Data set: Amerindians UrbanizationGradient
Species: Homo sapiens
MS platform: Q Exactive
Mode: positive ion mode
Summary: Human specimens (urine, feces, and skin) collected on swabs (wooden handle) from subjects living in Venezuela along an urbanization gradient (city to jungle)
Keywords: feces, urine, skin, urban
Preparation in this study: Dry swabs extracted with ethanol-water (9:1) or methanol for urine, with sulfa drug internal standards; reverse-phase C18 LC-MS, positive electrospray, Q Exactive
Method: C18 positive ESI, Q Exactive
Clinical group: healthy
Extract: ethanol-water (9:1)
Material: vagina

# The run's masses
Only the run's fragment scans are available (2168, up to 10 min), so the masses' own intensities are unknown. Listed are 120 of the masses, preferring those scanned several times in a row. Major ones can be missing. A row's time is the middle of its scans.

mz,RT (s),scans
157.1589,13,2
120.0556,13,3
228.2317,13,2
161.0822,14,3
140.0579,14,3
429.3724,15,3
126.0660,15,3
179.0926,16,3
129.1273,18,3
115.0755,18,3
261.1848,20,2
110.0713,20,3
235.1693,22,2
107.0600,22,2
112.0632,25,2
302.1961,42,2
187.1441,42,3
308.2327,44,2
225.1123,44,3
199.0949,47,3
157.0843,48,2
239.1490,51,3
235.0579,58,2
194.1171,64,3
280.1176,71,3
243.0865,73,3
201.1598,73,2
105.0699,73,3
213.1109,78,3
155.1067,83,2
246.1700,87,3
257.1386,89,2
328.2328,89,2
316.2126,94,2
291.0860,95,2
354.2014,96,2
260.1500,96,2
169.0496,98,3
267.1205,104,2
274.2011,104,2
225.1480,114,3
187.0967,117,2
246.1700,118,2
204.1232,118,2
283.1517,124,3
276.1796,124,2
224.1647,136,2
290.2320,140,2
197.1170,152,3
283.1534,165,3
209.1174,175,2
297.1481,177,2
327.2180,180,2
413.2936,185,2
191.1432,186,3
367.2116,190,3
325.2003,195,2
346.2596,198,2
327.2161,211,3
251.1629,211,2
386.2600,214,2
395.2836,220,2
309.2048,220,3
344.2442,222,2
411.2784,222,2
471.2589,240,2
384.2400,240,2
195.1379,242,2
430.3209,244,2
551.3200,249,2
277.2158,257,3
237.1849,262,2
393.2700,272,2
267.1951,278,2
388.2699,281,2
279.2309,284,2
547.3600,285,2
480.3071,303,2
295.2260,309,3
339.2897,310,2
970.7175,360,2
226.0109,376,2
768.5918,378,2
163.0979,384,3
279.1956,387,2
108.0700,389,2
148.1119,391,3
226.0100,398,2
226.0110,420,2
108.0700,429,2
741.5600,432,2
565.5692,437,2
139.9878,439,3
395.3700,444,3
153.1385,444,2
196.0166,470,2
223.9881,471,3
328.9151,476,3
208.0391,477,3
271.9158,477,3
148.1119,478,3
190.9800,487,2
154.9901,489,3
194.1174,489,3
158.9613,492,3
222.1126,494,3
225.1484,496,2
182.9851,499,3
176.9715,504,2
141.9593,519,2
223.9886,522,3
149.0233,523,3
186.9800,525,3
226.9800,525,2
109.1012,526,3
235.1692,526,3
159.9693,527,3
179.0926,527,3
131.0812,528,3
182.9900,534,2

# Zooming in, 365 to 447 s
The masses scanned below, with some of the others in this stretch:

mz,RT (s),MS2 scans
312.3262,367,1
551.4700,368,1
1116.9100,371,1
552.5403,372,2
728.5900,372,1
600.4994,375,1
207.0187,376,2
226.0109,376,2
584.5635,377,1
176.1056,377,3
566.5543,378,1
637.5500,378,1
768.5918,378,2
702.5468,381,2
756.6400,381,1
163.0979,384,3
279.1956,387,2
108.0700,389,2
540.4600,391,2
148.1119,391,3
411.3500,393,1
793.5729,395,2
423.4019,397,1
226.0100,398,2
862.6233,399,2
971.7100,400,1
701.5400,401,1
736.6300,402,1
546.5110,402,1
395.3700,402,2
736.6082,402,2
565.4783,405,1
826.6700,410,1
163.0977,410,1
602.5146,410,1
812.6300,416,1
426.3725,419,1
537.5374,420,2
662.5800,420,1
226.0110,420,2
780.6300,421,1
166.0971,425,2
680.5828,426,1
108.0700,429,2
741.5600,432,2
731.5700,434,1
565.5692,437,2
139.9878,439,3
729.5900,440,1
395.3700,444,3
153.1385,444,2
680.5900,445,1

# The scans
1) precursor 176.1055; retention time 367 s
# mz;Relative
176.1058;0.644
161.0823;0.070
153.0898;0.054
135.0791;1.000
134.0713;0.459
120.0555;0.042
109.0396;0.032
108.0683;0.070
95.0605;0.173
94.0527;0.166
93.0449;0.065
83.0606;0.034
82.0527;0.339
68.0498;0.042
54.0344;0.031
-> Formula: undetermined. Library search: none.

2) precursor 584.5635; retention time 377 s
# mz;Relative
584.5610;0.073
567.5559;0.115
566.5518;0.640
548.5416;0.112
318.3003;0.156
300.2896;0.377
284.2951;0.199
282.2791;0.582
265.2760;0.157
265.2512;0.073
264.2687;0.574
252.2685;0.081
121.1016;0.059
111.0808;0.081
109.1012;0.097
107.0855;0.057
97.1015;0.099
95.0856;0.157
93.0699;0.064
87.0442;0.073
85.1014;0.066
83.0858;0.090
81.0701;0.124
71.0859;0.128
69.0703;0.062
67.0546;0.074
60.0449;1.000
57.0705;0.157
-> Likely formula C36H73NO4 ([M+H]+, ion C36H74NO4+).
Fragment ions: 57.0705 C4H9+; 60.0449 C2H6NO+; 67.0546 C5H7+; 69.0703 C5H9+; 71.0859 C5H11+; 81.0701 C6H9+; 83.0858 C6H11+; 85.1014 C6H13+; 87.0442 C4H7O2+; 93.0699 C7H9+; 95.0856 C7H11+; 97.1015 C7H13+; 107.0855 C8H11+; 109.1012 C8H13+; 111.0808 C7H11O+; 252.2685 C17H34N+; 264.2687 C18H34N+; 282.2791 C18H36NO+; 284.2951 C18H38NO+; 300.2896 C18H38NO2+; 318.3003 C18H40NO3+; 548.5416 C36H70NO2+ (2 H2O lost); 566.5518 C36H72NO3+ (H2O lost); 584.5610 C36H74NO4+ (precursor)

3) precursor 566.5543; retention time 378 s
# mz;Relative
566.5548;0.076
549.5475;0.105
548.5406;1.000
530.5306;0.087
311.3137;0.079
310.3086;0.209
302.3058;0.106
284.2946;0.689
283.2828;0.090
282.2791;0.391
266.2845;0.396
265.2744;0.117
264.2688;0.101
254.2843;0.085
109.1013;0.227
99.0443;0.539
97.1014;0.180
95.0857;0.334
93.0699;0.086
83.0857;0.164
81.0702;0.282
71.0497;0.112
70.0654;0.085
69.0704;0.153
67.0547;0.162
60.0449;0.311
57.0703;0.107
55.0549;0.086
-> Comes out with scan 2, and together they fit one molecule, C36H73NO4, as [M+H]+ there and [M+H-H2O]+ here. So this ion is probably C36H72NO3+.
Fragment ions: 55.0549 C4H7+; 57.0703 C4H9+; 60.0449 C2H6NO+; 67.0547 C5H7+; 69.0704 C5H9+; 70.0654 C4H8N+; 71.0497 C4H7O+; 81.0702 C6H9+; 83.0857 C6H11+; 93.0699 C7H9+; 95.0857 C7H11+; 97.1014 C7H13+; 99.0443 C5H7O2+; 109.1013 C8H13+; 254.2843 C17H36N+; 264.2688 C18H34N+; 266.2845 C18H36N+; 282.2791 C18H36NO+; 284.2946 C18H38NO+; 302.3058 C18H40NO2+; 530.5306 C36H68NO+ (2 H2O lost); 548.5406 C36H70NO2+ (H2O lost); 566.5548 C36H72NO3+ (precursor)

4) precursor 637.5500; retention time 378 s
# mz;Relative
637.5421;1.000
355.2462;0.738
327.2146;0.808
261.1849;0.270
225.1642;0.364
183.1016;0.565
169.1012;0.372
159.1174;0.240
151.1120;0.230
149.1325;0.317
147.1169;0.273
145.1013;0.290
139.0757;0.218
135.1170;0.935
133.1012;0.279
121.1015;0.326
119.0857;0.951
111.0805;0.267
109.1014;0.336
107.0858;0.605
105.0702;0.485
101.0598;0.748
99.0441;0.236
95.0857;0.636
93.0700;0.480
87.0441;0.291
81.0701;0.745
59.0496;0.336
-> Low-mass fragments fit 169.1012 C13H13+, 159.1174 C12H15+, 151.1120 C10H15O+, 149.1325 C11H17+, 147.1169 C11H15+, 145.1013 C11H13+, 135.1170 C10H15+, 119.0857 C9H11+, 109.1014 C8H13+, 107.0858 C8H11+, 105.0702 C8H9+, 95.0857 C7H11+, 93.0700 C7H9+, 87.0441 C4H7O2+, 81.0701 C6H9+, 59.0496 C3H7O+. Formula: undetermined. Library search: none.

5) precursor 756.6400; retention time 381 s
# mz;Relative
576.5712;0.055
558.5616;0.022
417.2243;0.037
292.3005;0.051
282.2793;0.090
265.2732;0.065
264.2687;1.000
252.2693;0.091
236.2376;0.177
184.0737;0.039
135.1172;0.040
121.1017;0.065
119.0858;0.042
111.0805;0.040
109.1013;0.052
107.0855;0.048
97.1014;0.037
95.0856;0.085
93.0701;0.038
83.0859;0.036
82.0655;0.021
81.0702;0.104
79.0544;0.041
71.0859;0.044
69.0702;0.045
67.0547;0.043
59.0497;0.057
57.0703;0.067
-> Likely formula C44H85NO8 ([M+H]+, ion C44H86NO8+). Likely class: Sphingolipids.
Fragment ions: 57.0703 C4H9+; 59.0497 C3H7O+; 67.0547 C5H7+; 69.0702 C5H9+; 71.0859 C5H11+; 79.0544 C6H7+; 81.0702 C6H9+; 95.0856 C7H11+; 107.0855 C8H11+; 109.1013 C8H13+; 111.0805 C7H11O+; 119.0858 C9H11+; 236.2376 C16H30N+; 252.2693 C17H34N+; 264.2687 C18H34N+; 282.2793 C18H36NO+; 292.3005 C20H38N+; 576.5712 C38H74NO2+ (C6H12O6 lost)

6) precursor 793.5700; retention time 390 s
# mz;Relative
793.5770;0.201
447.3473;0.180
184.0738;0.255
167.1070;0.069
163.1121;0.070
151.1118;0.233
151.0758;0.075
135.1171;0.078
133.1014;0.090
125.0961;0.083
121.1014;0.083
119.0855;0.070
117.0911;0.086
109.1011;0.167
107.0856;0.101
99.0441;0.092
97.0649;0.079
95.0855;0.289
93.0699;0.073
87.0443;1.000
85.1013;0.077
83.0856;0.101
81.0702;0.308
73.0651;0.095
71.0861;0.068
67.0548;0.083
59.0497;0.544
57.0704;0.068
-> Tentative composition C46H82O8P+. Another ion of the same compound would help confirm this.
Fragment ions: 57.0704 C4H9+; 59.0497 C3H7O+; 67.0548 C5H7+; 71.0861 C5H11+; 73.0651 C4H9O+; 81.0702 C6H9+; 83.0856 C6H11+; 85.1013 C6H13+; 87.0443 C4H7O2+; 93.0699 C7H9+; 95.0855 C7H11+; 97.0649 C6H9O+; 99.0441 C5H7O2+; 107.0856 C8H11+; 109.1011 C8H13+; 117.0911 C6H13O2+; 119.0855 C9H11+; 135.1171 C10H15+; 151.0758 C9H11O2+; 151.1118 C10H15O+; 163.1121 C11H15O+; 167.1070 C10H15O2+; 447.3473 C28H47O4+; 793.5770 C46H82O8P+ (precursor)

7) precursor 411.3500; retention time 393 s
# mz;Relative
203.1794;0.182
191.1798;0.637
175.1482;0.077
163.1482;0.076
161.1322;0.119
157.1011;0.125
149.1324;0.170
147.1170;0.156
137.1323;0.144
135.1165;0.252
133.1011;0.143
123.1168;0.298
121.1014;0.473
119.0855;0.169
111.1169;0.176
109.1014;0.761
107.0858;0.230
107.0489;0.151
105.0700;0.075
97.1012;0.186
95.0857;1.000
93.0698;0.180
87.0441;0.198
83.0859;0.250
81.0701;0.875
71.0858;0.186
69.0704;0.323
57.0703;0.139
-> Tentatively the lipid MG 22:2 (C25H46O4, [M+H]+).
Fragment ions: 57.0703 C4H9+; 69.0704 C5H9+; 71.0858 C5H11+; 81.0701 C6H9+; 83.0859 C6H11+; 87.0441 C4H7O2+; 93.0698 C7H9+; 95.0857 C7H11+; 97.1012 C7H13+; 105.0700 C8H9+; 107.0489 C7H7O+; 107.0858 C8H11+; 109.1014 C8H13+; 111.1169 C8H15+; 119.0855 C9H11+; 123.1168 C9H15+; 135.1165 C10H15+; 137.1323 C10H17+; 147.1170 C11H15+; 149.1324 C11H17+; 157.1011 C12H13+; 161.1322 C12H17+; 163.1482 C12H19+; 175.1482 C13H19+; 191.1798 C14H23+; 203.1794 C15H23+

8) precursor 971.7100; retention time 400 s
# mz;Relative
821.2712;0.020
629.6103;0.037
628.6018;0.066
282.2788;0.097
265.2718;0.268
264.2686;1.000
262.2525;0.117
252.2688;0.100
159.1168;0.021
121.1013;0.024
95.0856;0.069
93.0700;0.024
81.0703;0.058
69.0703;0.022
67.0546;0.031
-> Low-mass fragments fit 95.0856 C7H11+, 81.0703 C6H9+. Formula: undetermined. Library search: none.

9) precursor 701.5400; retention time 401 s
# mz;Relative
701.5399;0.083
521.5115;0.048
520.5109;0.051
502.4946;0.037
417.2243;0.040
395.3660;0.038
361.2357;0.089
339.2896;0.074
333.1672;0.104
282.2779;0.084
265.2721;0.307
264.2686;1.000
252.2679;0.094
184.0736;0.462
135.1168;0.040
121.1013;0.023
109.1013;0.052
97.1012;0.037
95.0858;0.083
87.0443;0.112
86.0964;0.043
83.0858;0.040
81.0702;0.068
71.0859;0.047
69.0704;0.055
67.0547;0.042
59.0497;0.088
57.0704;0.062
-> Low-mass fragments fit 109.1013 C8H13+, 95.0858 C7H11+, 87.0443 C4H7O2+, 81.0702 C6H9+, 69.0704 C5H9+, 59.0497 C3H7O+, 57.0704 C4H9+. Formula: undetermined. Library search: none.

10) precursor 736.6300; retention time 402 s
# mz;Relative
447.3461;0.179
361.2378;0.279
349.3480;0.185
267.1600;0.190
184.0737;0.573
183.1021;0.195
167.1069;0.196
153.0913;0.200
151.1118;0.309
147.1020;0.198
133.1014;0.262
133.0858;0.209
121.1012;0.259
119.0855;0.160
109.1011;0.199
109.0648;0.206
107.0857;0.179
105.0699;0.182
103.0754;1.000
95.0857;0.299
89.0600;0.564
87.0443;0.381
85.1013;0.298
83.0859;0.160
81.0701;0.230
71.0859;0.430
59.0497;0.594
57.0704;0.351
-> Low-mass fragments fit 147.1020 C7H15O3+, 119.0855 C9H11+, 109.1011 C8H13+, 107.0857 C8H11+, 105.0699 C8H9+, 95.0857 C7H11+, 89.0600 C4H9O2+, 87.0443 C4H7O2+, 85.1013 C6H13+, 83.0859 C6H11+, 81.0701 C6H9+, 71.0859 C5H11+, 59.0497 C3H7O+, 57.0704 C4H9+. Possible markers: 89.0600 (polyethylene glycol unit). Formula: undetermined. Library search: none.

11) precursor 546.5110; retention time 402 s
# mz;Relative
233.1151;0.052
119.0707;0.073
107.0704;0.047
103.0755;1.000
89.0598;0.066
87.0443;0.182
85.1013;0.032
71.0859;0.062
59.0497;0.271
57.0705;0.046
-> Low-mass fragments fit 119.0707 C5H11O3+, 89.0598 C4H9O2+, 87.0443 C4H7O2+, 71.0859 C5H11+, 59.0497 C3H7O+. Tentative formulas, best first: C32H68NO5+ 0.32. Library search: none.

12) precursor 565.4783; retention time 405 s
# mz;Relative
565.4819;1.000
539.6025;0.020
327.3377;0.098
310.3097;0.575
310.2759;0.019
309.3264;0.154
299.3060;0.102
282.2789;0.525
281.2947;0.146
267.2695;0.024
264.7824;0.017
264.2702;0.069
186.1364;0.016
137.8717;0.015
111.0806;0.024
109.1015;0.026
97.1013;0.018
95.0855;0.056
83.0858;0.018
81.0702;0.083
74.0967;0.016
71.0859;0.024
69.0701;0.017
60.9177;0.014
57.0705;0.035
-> Low-mass fragments fit 95.0855 C7H11+, 81.0702 C6H9+, 57.0705 C4H9+. Formula: undetermined. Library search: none.

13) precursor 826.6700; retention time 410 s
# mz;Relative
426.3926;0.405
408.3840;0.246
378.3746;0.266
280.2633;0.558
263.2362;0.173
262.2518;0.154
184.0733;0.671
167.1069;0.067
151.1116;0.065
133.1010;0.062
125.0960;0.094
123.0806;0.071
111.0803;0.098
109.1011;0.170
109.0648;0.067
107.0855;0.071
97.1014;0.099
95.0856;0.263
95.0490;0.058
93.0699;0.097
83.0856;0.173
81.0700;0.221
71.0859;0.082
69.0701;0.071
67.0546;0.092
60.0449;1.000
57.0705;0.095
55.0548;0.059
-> [M+H]+ of PC O-40:3, C48H92NO7P (rule-based lipid annotation).
Fragment ions: 55.0548 C4H7+; 57.0705 C4H9+; 60.0449 C2H6NO+; 67.0546 C5H7+; 69.0701 C5H9+; 71.0859 C5H11+; 81.0700 C6H9+; 83.0856 C6H11+; 93.0699 C7H9+; 95.0490 C6H7O+; 95.0856 C7H11+; 97.1014 C7H13+; 107.0855 C8H11+; 109.0648 C7H9O+; 109.1011 C8H13+; 111.0803 C7H11O+; 151.1116 C10H15O+; 167.1069 C10H15O2+; 184.0733 C5H15NO4P+; 262.2518 C18H32N+; 263.2362 C18H31O+; 280.2633 C18H34NO+; 378.3746 C25H48NO+; 408.3840 C26H50NO2+; 426.3926 C26H52NO3+

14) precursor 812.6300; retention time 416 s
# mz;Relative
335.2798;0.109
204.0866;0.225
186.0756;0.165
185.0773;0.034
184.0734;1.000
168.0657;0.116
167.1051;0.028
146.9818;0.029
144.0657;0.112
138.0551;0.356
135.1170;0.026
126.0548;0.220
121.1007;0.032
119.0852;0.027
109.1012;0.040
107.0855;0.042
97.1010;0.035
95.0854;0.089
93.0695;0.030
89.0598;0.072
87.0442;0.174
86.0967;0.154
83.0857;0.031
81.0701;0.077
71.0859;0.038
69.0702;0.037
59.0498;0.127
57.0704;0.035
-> Low-mass fragments fit 144.0657 C6H10NO3+, 95.0854 C7H11+, 89.0598 C4H9O2+, 87.0442 C4H7O2+, 86.0967 C5H12N+, 81.0701 C6H9+, 59.0498 C3H7O+. Formula: undetermined. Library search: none.

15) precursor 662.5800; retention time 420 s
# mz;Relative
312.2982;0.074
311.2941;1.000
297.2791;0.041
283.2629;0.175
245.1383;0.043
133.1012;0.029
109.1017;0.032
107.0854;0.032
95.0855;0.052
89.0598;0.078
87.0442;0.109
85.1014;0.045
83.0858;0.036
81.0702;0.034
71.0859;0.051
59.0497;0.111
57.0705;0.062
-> Low-mass fragments fit 95.0855 C7H11+, 89.0598 C4H9O2+, 87.0442 C4H7O2+, 71.0859 C5H11+, 59.0497 C3H7O+, 57.0705 C4H9+. Formula: undetermined. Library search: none.

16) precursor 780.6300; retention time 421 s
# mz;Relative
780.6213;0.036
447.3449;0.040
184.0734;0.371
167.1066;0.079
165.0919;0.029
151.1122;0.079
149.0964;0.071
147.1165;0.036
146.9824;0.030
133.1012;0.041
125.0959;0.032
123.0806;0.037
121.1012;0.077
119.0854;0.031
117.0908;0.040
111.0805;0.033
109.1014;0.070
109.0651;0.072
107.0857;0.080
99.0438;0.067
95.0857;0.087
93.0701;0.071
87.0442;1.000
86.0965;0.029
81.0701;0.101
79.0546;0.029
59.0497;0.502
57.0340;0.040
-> Low-mass fragments fit 151.1122 C10H15O+, 149.0964 C10H13O+, 109.1014 C8H13+, 109.0651 C7H9O+, 107.0857 C8H11+, 95.0857 C7H11+, 93.0701 C7H9+, 87.0442 C4H7O2+, 81.0701 C6H9+, 59.0497 C3H7O+. Formula: undetermined. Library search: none.

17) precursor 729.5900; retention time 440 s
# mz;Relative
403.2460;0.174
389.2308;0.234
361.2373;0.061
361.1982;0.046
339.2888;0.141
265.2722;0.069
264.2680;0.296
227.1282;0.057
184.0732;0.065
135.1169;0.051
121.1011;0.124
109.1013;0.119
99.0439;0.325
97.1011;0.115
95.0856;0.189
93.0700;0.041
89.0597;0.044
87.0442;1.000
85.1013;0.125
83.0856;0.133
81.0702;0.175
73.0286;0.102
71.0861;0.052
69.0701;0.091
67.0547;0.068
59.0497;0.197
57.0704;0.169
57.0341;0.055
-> Low-mass fragments fit 135.1169 C10H15+, 109.1013 C8H13+, 97.1011 C7H13+, 95.0856 C7H11+, 87.0442 C4H7O2+, 85.1013 C6H13+, 83.0856 C6H11+, 81.0702 C6H9+, 73.0286 C3H5O2+, 71.0861 C5H11+, 69.0701 C5H9+, 67.0547 C5H7+, 59.0497 C3H7O+, 57.0704 C4H9+, 57.0341 C3H5O+. Tentative formulas, best first: C41H82N2O6P+ 0.39. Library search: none.

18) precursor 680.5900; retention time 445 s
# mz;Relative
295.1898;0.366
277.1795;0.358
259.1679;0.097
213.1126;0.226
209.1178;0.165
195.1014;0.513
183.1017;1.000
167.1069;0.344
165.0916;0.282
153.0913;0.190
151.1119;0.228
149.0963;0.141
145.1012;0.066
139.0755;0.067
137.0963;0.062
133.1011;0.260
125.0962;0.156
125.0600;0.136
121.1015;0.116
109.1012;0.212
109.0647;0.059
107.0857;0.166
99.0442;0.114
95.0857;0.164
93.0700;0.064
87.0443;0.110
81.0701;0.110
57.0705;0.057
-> Low-mass fragments fit 145.1012 C11H13+, 125.0600 C7H9O2+, 109.1012 C8H13+, 107.0857 C8H11+, 95.0857 C7H11+, 93.0700 C7H9+, 87.0443 C4H7O2+, 81.0701 C6H9+, 57.0705 C4H9+. Formula: undetermined. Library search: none.

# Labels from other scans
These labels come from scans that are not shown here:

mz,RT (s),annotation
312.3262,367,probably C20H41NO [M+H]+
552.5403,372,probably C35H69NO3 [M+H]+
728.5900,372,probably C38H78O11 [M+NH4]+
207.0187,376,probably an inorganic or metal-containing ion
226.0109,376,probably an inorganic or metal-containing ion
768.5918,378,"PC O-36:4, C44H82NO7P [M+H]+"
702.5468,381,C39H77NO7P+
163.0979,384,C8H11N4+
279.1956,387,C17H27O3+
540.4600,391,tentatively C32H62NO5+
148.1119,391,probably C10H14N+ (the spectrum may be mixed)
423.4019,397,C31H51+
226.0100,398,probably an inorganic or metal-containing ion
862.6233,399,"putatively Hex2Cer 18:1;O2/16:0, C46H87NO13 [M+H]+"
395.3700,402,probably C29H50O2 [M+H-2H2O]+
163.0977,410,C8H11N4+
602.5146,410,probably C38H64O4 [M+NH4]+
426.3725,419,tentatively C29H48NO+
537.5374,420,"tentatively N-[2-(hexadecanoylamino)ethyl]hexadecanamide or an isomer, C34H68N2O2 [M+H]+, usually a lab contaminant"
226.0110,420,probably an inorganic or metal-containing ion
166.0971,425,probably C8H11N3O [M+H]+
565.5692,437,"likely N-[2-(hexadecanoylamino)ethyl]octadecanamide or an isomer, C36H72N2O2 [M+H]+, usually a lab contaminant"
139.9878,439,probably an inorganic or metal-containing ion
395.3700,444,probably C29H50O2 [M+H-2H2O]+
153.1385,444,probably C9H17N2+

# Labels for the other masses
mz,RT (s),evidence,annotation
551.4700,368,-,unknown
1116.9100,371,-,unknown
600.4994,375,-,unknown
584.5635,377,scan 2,probably C36H73NO4 [M+H]+
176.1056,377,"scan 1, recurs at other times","unknown (perhaps background, or a peak's tail)"
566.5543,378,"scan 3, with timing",probably [M+H-H2O]+ of the molecule that gives 584.5635 (C36H73NO4)
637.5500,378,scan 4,unknown
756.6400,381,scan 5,probably C44H85NO8 [M+H]+
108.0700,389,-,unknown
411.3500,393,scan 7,"tentatively MG 22:2, C25H46O4 [M+H]+"
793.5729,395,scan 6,tentatively C46H82O8P+
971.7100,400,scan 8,unknown
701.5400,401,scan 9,unknown
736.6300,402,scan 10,unknown
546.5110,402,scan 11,unknown
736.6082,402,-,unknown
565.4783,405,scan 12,unknown
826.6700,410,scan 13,"PC O-40:3, C48H92NO7P [M+H]+"
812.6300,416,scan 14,unknown
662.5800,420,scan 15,unknown
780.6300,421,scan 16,unknown
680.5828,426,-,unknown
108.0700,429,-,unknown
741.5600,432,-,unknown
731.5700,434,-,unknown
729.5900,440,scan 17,unknown
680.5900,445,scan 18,unknown

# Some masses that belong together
- At 377 s, 2 masses probably come from one molecule, C36H73NO4: 584.5635 [M+H]+ and 566.5543 [M+H-H2O]+.